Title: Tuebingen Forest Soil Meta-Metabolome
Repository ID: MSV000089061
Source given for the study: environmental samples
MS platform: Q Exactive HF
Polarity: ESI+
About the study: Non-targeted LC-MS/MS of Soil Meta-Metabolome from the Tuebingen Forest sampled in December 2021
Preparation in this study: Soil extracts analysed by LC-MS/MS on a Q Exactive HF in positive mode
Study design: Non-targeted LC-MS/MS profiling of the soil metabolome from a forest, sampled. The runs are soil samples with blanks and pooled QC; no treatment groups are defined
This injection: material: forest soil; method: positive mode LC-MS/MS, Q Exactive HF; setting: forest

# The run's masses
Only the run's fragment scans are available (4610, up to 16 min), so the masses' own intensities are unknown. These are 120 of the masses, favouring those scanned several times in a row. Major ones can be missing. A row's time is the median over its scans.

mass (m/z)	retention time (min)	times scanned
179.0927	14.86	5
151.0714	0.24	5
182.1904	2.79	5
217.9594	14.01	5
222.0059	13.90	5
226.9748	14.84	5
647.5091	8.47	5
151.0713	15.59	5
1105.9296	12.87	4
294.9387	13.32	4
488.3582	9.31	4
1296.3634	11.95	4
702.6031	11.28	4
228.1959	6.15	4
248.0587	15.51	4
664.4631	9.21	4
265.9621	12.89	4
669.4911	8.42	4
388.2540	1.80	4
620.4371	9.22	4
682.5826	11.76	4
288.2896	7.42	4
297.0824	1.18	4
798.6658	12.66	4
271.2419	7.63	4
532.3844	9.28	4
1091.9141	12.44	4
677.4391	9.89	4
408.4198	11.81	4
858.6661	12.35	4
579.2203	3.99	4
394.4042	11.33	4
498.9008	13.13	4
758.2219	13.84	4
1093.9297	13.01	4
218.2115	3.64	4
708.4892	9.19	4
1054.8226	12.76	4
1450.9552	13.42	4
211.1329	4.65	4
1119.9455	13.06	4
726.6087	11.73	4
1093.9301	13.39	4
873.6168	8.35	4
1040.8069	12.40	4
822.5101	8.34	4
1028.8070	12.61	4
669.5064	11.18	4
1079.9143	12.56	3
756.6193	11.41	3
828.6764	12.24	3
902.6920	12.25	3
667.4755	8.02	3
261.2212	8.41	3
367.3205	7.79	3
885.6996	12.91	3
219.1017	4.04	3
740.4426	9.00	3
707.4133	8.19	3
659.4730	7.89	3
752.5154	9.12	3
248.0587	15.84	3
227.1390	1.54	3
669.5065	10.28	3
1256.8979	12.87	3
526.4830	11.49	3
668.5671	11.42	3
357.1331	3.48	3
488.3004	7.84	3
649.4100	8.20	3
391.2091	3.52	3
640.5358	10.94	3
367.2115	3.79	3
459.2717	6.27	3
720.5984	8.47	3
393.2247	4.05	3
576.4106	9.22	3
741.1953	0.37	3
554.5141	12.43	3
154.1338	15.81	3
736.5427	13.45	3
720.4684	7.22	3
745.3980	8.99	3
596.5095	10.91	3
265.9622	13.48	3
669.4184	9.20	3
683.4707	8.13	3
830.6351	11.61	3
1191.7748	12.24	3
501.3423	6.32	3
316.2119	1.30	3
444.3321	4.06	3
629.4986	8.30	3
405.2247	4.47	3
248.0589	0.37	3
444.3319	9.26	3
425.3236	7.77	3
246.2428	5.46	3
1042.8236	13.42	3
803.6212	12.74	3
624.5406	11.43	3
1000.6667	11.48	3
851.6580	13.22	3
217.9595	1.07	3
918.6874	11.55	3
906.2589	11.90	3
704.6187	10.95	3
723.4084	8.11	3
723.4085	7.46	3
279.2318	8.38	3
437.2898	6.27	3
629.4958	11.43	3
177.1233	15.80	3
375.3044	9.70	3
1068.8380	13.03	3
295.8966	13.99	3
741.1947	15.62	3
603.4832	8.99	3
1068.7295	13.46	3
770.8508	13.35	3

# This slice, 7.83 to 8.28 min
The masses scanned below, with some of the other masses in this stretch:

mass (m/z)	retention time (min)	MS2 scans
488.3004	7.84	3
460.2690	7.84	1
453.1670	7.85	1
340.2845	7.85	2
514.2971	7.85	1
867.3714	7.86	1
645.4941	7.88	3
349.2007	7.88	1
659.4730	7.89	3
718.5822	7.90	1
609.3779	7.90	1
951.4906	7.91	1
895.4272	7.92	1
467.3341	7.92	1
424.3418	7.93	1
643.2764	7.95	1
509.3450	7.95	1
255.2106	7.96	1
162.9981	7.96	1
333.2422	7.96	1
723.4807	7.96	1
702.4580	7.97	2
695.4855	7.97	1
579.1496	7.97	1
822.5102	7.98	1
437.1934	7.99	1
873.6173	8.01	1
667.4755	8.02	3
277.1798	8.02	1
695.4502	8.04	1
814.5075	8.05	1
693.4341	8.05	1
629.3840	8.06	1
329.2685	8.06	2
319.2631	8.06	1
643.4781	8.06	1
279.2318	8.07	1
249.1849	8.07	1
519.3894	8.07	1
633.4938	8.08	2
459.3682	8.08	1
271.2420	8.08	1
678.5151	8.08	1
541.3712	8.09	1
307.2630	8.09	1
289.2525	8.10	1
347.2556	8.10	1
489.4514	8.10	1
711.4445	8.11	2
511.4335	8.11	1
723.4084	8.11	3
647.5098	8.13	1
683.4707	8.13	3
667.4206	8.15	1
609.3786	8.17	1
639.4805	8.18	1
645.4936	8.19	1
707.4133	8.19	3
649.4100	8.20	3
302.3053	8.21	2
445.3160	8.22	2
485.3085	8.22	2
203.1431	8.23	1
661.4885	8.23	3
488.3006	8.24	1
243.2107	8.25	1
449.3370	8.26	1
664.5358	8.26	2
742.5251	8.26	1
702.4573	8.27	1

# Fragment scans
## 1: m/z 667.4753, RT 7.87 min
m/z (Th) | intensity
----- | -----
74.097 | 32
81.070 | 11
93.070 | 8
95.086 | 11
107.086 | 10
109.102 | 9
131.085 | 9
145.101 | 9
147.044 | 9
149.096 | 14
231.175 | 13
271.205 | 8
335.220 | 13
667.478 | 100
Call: Low-mass fragments fit 149.096 C10H13O+, 131.085 C10H11+, 109.102 C8H13+, 107.086 C8H11+, 95.086 C7H11+, 93.070 C7H9+. Formula: undetermined. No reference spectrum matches.

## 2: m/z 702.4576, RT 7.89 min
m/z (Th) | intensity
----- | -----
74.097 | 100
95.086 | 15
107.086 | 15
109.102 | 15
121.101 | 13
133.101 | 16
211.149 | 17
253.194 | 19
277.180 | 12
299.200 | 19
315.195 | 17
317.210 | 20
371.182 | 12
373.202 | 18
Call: Tentative composition C40H64NO9+. Estimated probability 0.56.
Peaks: m/z 95.086 C7H11+; m/z 107.086 C8H11+; m/z 109.102 C8H13+; m/z 211.149 C16H19+; m/z 277.180 C17H25O3+; m/z 299.200 C20H27O2+; m/z 315.195 C20H27O3+; m/z 373.202 C22H29O5+

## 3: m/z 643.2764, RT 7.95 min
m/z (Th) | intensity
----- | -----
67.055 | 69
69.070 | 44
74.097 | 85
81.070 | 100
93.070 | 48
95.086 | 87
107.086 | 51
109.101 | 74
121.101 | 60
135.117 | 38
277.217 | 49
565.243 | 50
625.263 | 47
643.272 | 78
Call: Low-mass fragments fit 109.101 C8H13+, 107.086 C8H11+, 95.086 C7H11+, 93.070 C7H9+, 81.070 C6H9+. Formula: undetermined. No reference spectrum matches.

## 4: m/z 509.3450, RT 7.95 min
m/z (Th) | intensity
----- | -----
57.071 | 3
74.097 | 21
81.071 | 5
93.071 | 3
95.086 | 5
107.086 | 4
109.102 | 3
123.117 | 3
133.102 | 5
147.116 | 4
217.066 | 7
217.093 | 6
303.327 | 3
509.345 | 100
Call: Low-mass fragments fit 109.102 C8H13+, 107.086 C8H11+, 95.086 C7H11+. Formula: undetermined. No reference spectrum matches.

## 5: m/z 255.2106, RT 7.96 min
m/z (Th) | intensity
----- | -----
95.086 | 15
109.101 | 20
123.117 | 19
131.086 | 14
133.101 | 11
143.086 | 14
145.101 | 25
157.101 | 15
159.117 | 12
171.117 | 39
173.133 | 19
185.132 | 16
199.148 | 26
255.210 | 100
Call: Ion formula C19H27+; adduct and structure open. Estimated probability 1.00.
Peaks: m/z 95.086 C7H11+; m/z 109.101 C8H13+; m/z 131.086 C10H11+; m/z 143.086 C11H11+; m/z 157.101 C12H13+; m/z 171.117 C13H15+; m/z 173.133 C13H17+; m/z 185.132 C14H17+; m/z 199.148 C15H19+; m/z 255.210 precursor

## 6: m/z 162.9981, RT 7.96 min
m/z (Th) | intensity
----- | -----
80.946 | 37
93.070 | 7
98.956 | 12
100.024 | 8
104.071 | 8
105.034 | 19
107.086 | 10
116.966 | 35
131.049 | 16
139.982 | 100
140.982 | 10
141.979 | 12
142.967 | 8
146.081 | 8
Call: Likely inorganic or metal-containing ion. Estimated probability 0.80.

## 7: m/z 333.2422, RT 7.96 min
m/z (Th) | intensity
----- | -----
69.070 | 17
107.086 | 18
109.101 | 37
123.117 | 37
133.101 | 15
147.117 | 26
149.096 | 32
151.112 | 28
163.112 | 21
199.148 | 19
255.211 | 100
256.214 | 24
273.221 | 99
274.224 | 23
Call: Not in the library, but it fragments like 1-Naphthalenepentanoic acid, decahydro-5-(methoxycarbonyl)-beta,5,8a-trimethyl-2-methylene- (C=C1CCC2C(C)(C(=O)OC)CCCC2(C)C1CCC(C)CC(=O)O) offset by -18.0106 = -H2O. Ion formula C21H33O3+. Treat the relationship as a lead only.
Peaks: m/z 107.086 C8H11+; m/z 109.101 C8H13+; m/z 149.096 C10H13O+; m/z 163.112 C11H15O+; m/z 199.148 C15H19+; m/z 255.211 C19H27+; m/z 273.221 C19H29O+

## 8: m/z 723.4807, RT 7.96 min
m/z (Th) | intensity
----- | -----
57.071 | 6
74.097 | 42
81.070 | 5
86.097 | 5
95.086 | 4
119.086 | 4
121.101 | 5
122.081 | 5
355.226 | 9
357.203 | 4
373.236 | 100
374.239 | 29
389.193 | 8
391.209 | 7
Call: Low-mass fragments fit 86.097 C5H12N+, 81.070 C6H9+. Formula: undetermined. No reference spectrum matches.

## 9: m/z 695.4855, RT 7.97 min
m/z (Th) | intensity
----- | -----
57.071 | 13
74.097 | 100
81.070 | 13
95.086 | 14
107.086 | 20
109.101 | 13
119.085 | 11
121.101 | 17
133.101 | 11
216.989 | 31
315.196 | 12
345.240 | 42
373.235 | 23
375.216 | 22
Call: Low-mass fragments fit 119.085 C9H11+, 109.101 C8H13+, 95.086 C7H11+, 81.070 C6H9+. Formula: undetermined. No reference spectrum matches.

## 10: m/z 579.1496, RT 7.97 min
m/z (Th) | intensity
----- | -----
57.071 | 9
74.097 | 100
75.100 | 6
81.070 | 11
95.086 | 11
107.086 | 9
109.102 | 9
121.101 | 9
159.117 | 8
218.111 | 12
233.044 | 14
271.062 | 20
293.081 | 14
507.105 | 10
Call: Low-mass fragments fit 109.102 C8H13+, 107.086 C8H11+. Formula: undetermined. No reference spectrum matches.

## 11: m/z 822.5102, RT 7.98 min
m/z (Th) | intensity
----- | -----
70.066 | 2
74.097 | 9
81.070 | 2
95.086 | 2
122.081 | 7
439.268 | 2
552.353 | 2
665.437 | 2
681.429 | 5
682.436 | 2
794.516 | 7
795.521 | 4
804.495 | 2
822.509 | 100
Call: Tentative composition C42H69N7NaO8+. Another ion of the same compound would help confirm this. Estimated probability 0.74.
Peaks: m/z 70.066 C4H8N+; m/z 74.097 C4H12N+; m/z 81.070 C6H9+; m/z 95.086 C7H11+; m/z 122.081 C4H12NO3+; m/z 665.437 C35H58N6NaO5+; m/z 794.516 C41H69N7NaO7+; m/z 822.509 precursor

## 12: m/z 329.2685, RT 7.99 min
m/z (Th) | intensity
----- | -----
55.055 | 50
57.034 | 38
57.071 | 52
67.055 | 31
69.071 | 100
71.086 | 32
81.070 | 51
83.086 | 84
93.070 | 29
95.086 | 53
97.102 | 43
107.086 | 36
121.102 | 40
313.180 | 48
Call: [M+H]+ of MG 16:1, C19H36O4. Estimated probability 0.92.
Peaks: m/z 55.055 C4H7+; m/z 57.034 C3H5O+; m/z 57.071 C4H9+; m/z 67.055 C5H7+; m/z 69.071 C5H9+; m/z 71.086 C5H11+; m/z 81.070 C6H9+; m/z 83.086 C6H11+; m/z 93.070 C7H9+; m/z 95.086 C7H11+; m/z 97.102 C7H13+; m/z 107.086 C8H11+

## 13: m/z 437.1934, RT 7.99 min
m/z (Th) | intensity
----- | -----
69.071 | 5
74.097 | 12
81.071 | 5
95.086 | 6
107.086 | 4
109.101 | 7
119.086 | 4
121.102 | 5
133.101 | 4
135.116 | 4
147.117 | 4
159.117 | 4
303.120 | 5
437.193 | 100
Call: Low-mass fragments fit 119.086 C9H11+, 109.101 C8H13+, 107.086 C8H11+, 95.086 C7H11+. Formula: undetermined. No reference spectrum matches.

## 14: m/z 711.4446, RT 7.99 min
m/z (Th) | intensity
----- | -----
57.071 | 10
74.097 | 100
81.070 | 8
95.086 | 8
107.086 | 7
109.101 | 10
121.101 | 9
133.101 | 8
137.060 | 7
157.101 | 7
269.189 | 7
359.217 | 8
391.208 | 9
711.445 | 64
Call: Low-mass fragments fit 109.101 C8H13+, 107.086 C8H11+, 95.086 C7H11+, 81.070 C6H9+. Formula: undetermined. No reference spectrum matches.

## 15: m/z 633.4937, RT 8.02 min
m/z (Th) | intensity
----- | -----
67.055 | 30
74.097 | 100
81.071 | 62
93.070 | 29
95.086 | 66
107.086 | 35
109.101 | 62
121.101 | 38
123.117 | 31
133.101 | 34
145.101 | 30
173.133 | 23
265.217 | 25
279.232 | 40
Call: Low-mass fragments fit 173.133 C13H17+, 109.101 C8H13+, 107.086 C8H11+, 95.086 C7H11+, 93.070 C7H9+. Formula: undetermined. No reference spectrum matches.

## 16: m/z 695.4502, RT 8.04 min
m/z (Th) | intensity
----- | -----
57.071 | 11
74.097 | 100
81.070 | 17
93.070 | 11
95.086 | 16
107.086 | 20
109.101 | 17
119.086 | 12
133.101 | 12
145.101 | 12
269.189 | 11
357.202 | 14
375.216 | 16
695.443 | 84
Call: Low-mass fragments fit 119.086 C9H11+, 109.101 C8H13+, 107.086 C8H11+, 95.086 C7H11+, 93.070 C7H9+, 81.070 C6H9+. Formula: undetermined. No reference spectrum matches.

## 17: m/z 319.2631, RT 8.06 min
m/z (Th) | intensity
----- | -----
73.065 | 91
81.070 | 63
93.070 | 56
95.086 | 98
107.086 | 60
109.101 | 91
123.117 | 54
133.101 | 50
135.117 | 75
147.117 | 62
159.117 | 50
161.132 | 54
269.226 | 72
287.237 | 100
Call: Ion formula C21H35O2+; adduct and structure open. Estimated probability 0.99.
Peaks: m/z 73.065 C4H9O+; m/z 81.070 C6H9+; m/z 93.070 C7H9+; m/z 95.086 C7H11+; m/z 107.086 C8H11+; m/z 109.101 C8H13+; m/z 161.132 C12H17+; m/z 287.237 C20H31O+
Chance of each structure for C21H34O2 [M+H]+: COC(C)(C)C1=CC=C(C)CCC2OC2(C)CCC=C(C)CC1 0.06; COC(C)(C)C=CC=C(C)C12CCC(C)C1C(=O)CC(C)C2C 0.04; something else 0.90

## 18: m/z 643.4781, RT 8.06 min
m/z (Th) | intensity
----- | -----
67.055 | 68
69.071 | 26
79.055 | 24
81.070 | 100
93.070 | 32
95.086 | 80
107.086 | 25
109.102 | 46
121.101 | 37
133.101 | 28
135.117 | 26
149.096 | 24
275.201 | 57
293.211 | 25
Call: Low-mass fragments fit 149.096 C10H13O+, 109.102 C8H13+, 107.086 C8H11+, 95.086 C7H11+, 93.070 C7H9+, 81.070 C6H9+. Formula: undetermined. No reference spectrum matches.

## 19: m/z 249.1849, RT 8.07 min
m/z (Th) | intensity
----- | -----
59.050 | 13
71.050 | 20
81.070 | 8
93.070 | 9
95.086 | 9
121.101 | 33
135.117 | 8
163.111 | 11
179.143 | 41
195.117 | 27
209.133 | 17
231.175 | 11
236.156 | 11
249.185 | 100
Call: Likely formula C16H24O2 ([M+H]+, ion C16H25O2+). Estimated probability 0.84.
Peaks: m/z 59.050 C3H7O+; m/z 71.050 C4H7O+; m/z 81.070 C6H9+; m/z 93.070 C7H9+; m/z 95.086 C7H11+; m/z 163.111 C11H15O+; m/z 179.143 C12H19O+; m/z 231.175 C16H23O+; m/z 249.185 precursor

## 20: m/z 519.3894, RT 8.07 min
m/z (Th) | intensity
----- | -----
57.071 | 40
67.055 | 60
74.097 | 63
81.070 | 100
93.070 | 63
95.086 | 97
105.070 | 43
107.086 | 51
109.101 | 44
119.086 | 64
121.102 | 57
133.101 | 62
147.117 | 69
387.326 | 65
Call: Low-mass fragments fit 119.086 C9H11+, 109.101 C8H13+, 107.086 C8H11+, 105.070 C8H9+, 95.086 C7H11+, 93.070 C7H9+, 81.070 C6H9+. Formula: undetermined. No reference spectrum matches.

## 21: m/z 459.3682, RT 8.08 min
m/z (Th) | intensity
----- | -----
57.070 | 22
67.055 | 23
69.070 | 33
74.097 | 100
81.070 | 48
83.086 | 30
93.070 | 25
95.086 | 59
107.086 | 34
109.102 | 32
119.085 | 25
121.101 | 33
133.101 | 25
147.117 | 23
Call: Low-mass fragments fit 119.085 C9H11+, 109.102 C8H13+, 107.086 C8H11+, 95.086 C7H11+, 93.070 C7H9+, 83.086 C6H11+, 81.070 C6H9+. Formula: undetermined. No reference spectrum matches.

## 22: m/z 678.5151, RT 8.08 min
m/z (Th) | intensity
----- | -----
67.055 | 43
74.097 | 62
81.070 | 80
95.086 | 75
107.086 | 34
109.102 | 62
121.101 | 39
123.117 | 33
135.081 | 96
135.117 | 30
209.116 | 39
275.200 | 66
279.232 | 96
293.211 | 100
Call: Ranked ion formulas (unconfirmed): C36H72NO10+ 0.65. Assuming C36H72NO10+: peaks explained: 293.211 C18H29O3+, 279.232 C18H31O2+, 275.200 C18H27O2+, 135.081 C9H11O+, 109.102 C8H13+, 107.086 C8H11+, 95.086 C7H11+, 81.070 C6H9+, 67.055 C5H7+. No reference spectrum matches.

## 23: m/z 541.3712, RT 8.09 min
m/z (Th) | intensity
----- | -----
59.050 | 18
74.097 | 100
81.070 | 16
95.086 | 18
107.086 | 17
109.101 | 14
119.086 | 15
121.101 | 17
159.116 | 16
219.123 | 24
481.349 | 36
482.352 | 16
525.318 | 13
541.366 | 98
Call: Low-mass fragments fit 119.086 C9H11+, 109.101 C8H13+, 107.086 C8H11+, 95.086 C7H11+, 81.070 C6H9+. Formula: undetermined. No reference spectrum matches.

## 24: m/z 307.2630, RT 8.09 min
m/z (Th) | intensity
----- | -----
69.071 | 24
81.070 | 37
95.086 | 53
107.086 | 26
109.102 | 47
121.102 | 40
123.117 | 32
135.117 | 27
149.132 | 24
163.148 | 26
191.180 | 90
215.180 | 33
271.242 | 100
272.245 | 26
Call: Ion formula C20H35O2+; adduct and structure open. Estimated probability 1.00.
Peaks: m/z 69.071 C5H9+; m/z 81.070 C6H9+; m/z 95.086 C7H11+; m/z 107.086 C8H11+; m/z 109.102 C8H13+; m/z 149.132 C11H17+; m/z 163.148 C12H19+; m/z 191.180 C14H23+; m/z 271.242 C20H31+

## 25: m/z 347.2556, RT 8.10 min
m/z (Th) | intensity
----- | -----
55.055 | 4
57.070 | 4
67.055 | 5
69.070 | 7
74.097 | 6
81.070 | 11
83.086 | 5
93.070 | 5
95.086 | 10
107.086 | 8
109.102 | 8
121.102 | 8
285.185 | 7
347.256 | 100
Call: Tentative composition C20H36NaO3+. Estimated probability 0.78.
Peaks: m/z 55.055 C4H7+; m/z 57.070 C4H9+; m/z 67.055 C5H7+; m/z 69.070 C5H9+; m/z 81.070 C6H9+; m/z 83.086 C6H11+; m/z 93.070 C7H9+; m/z 95.086 C7H11+; m/z 107.086 C8H11+; m/z 109.102 C8H13+; m/z 347.256 precursor

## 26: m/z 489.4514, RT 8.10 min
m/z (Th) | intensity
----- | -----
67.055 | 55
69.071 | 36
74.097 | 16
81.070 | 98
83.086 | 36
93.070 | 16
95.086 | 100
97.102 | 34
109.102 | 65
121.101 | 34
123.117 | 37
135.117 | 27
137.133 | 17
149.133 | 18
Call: Likely formula C29H60O5 ([M+H]+, ion C29H61O5+). Estimated probability 0.94. Class: Fatty Acyls.
Peaks: m/z 67.055 C5H7+; m/z 69.071 C5H9+; m/z 81.070 C6H9+; m/z 83.086 C6H11+; m/z 93.070 C7H9+; m/z 95.086 C7H11+; m/z 97.102 C7H13+; m/z 109.102 C8H13+; m/z 137.133 C10H17+; m/z 149.133 C11H17+

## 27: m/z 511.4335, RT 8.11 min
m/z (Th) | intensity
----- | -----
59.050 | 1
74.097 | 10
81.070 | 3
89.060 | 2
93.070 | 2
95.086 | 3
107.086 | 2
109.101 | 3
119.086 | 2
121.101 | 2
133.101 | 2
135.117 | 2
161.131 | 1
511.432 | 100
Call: Comes out with scan 26, and together they fit one molecule, C29H60O5, as [M+H]+ there and [M+Na]+ here. That would make the ion C29H60NaO5+.
Peaks: m/z 59.050 C3H7O+; m/z 81.070 C6H9+; m/z 93.070 C7H9+; m/z 95.086 C7H11+; m/z 107.086 C8H11+; m/z 109.101 C8H13+; m/z 119.086 C9H11+; m/z 511.432 precursor

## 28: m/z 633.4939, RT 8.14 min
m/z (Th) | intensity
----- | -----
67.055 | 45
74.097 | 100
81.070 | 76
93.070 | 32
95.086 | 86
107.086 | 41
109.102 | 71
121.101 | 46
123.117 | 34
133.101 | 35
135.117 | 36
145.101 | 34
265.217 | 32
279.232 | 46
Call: Low-mass fragments fit 109.102 C8H13+, 107.086 C8H11+, 95.086 C7H11+, 93.070 C7H9+, 67.055 C5H7+. Formula: undetermined. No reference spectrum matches.

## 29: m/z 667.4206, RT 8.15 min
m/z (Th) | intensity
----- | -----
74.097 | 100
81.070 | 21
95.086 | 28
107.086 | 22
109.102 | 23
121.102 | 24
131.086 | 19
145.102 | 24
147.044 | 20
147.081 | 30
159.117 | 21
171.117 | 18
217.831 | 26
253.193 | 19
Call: Low-mass fragments fit 171.117 C13H15+, 131.086 C10H11+, 107.086 C8H11+, 81.070 C6H9+. Formula: undetermined. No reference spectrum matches.

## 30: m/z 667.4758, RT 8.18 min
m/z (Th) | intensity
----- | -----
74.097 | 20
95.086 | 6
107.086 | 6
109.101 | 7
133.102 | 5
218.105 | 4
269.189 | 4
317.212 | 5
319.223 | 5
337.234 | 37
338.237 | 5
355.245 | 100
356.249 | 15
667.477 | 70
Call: Low-mass fragments fit 109.101 C8H13+, 107.086 C8H11+, 95.086 C7H11+. Formula: undetermined. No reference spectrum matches.

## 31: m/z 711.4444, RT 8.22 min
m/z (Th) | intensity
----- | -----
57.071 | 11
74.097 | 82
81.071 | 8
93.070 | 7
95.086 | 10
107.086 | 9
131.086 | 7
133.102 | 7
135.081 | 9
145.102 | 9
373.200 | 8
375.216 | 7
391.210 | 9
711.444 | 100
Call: Low-mass fragments fit 135.081 C9H11O+, 131.086 C10H11+, 107.086 C8H11+, 95.086 C7H11+, 93.070 C7H9+. Formula: undetermined. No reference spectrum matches.

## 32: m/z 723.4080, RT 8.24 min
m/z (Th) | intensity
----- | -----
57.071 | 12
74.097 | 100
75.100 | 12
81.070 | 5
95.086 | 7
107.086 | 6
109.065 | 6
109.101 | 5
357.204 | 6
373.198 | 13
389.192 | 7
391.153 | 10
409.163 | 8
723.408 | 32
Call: Low-mass fragments fit 109.101 C8H13+, 109.065 C7H9O+, 107.086 C8H11+, 81.070 C6H9+. Formula: undetermined. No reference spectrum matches.

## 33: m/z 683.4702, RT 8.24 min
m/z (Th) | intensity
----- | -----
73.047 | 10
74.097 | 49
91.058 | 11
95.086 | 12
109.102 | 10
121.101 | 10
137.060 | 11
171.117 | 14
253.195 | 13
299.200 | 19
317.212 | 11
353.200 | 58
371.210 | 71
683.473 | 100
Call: Low-mass fragments fit 171.117 C13H15+, 137.060 C8H9O2+, 95.086 C7H11+. Formula: undetermined. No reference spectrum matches.

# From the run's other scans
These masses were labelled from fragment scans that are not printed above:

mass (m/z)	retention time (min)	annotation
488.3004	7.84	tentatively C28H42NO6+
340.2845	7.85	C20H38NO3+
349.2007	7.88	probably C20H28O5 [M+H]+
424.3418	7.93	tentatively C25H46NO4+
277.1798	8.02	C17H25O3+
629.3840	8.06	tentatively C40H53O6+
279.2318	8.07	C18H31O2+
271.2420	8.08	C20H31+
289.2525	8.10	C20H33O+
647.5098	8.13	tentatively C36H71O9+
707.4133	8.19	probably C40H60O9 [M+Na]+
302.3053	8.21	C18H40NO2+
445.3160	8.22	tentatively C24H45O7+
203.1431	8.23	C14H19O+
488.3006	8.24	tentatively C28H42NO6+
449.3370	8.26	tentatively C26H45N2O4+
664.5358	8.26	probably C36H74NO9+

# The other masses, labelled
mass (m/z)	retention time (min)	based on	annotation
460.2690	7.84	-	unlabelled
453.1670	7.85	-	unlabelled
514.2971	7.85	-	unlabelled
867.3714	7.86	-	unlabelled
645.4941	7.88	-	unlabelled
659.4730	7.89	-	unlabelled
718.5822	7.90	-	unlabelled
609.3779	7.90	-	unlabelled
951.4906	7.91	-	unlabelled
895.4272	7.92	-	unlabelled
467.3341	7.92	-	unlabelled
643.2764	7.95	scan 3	unlabelled
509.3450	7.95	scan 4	unlabelled
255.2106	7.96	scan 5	C19H27+
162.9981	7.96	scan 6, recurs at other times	probably an inorganic or metal-containing ion (perhaps background, or a peak's tail)
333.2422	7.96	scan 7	C21H33O3+
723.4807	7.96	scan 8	unlabelled
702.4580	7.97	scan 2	tentatively C40H64NO9+
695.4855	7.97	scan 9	unlabelled
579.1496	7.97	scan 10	unlabelled
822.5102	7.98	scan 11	tentatively C42H69N7NaO8+
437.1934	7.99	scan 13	unlabelled
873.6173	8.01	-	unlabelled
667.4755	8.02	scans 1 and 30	unlabelled
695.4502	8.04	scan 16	unlabelled
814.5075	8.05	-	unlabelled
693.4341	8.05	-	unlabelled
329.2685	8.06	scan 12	MG 16:1, C19H36O4 [M+H]+
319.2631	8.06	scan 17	C21H35O2+
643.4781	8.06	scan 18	unlabelled
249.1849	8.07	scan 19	probably C16H24O2 [M+H]+
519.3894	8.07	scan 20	unlabelled
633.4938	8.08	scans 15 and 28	unlabelled
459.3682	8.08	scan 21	unlabelled
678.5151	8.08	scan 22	unlabelled
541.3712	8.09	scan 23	unlabelled
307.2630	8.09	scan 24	C20H35O2+
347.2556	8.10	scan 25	tentatively C20H36NaO3+
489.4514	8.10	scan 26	probably C29H60O5 [M+H]+
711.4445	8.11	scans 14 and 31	unlabelled
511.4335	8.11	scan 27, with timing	probably [M+Na]+ of the molecule that gives 489.4514 (C29H60O5)
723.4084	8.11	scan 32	unlabelled
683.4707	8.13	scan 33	unlabelled
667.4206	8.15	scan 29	unlabelled
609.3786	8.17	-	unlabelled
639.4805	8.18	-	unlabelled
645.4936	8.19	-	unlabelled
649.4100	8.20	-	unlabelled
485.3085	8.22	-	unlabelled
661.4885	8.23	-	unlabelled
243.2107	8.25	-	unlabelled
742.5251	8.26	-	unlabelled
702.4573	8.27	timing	probably [M+NH4]+ of the molecule that gives 707.4133 (C40H60O9)

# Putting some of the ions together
- At 8.10 min, 2 masses probably come from one molecule, C29H60O5: 489.4514 [M+H]+ and 511.4335 [M+Na]+.
- At 8.19 min, 2 masses probably come from one molecule, C40H60O9: 707.4133 [M+Na]+ and 702.4573 [M+NH4]+.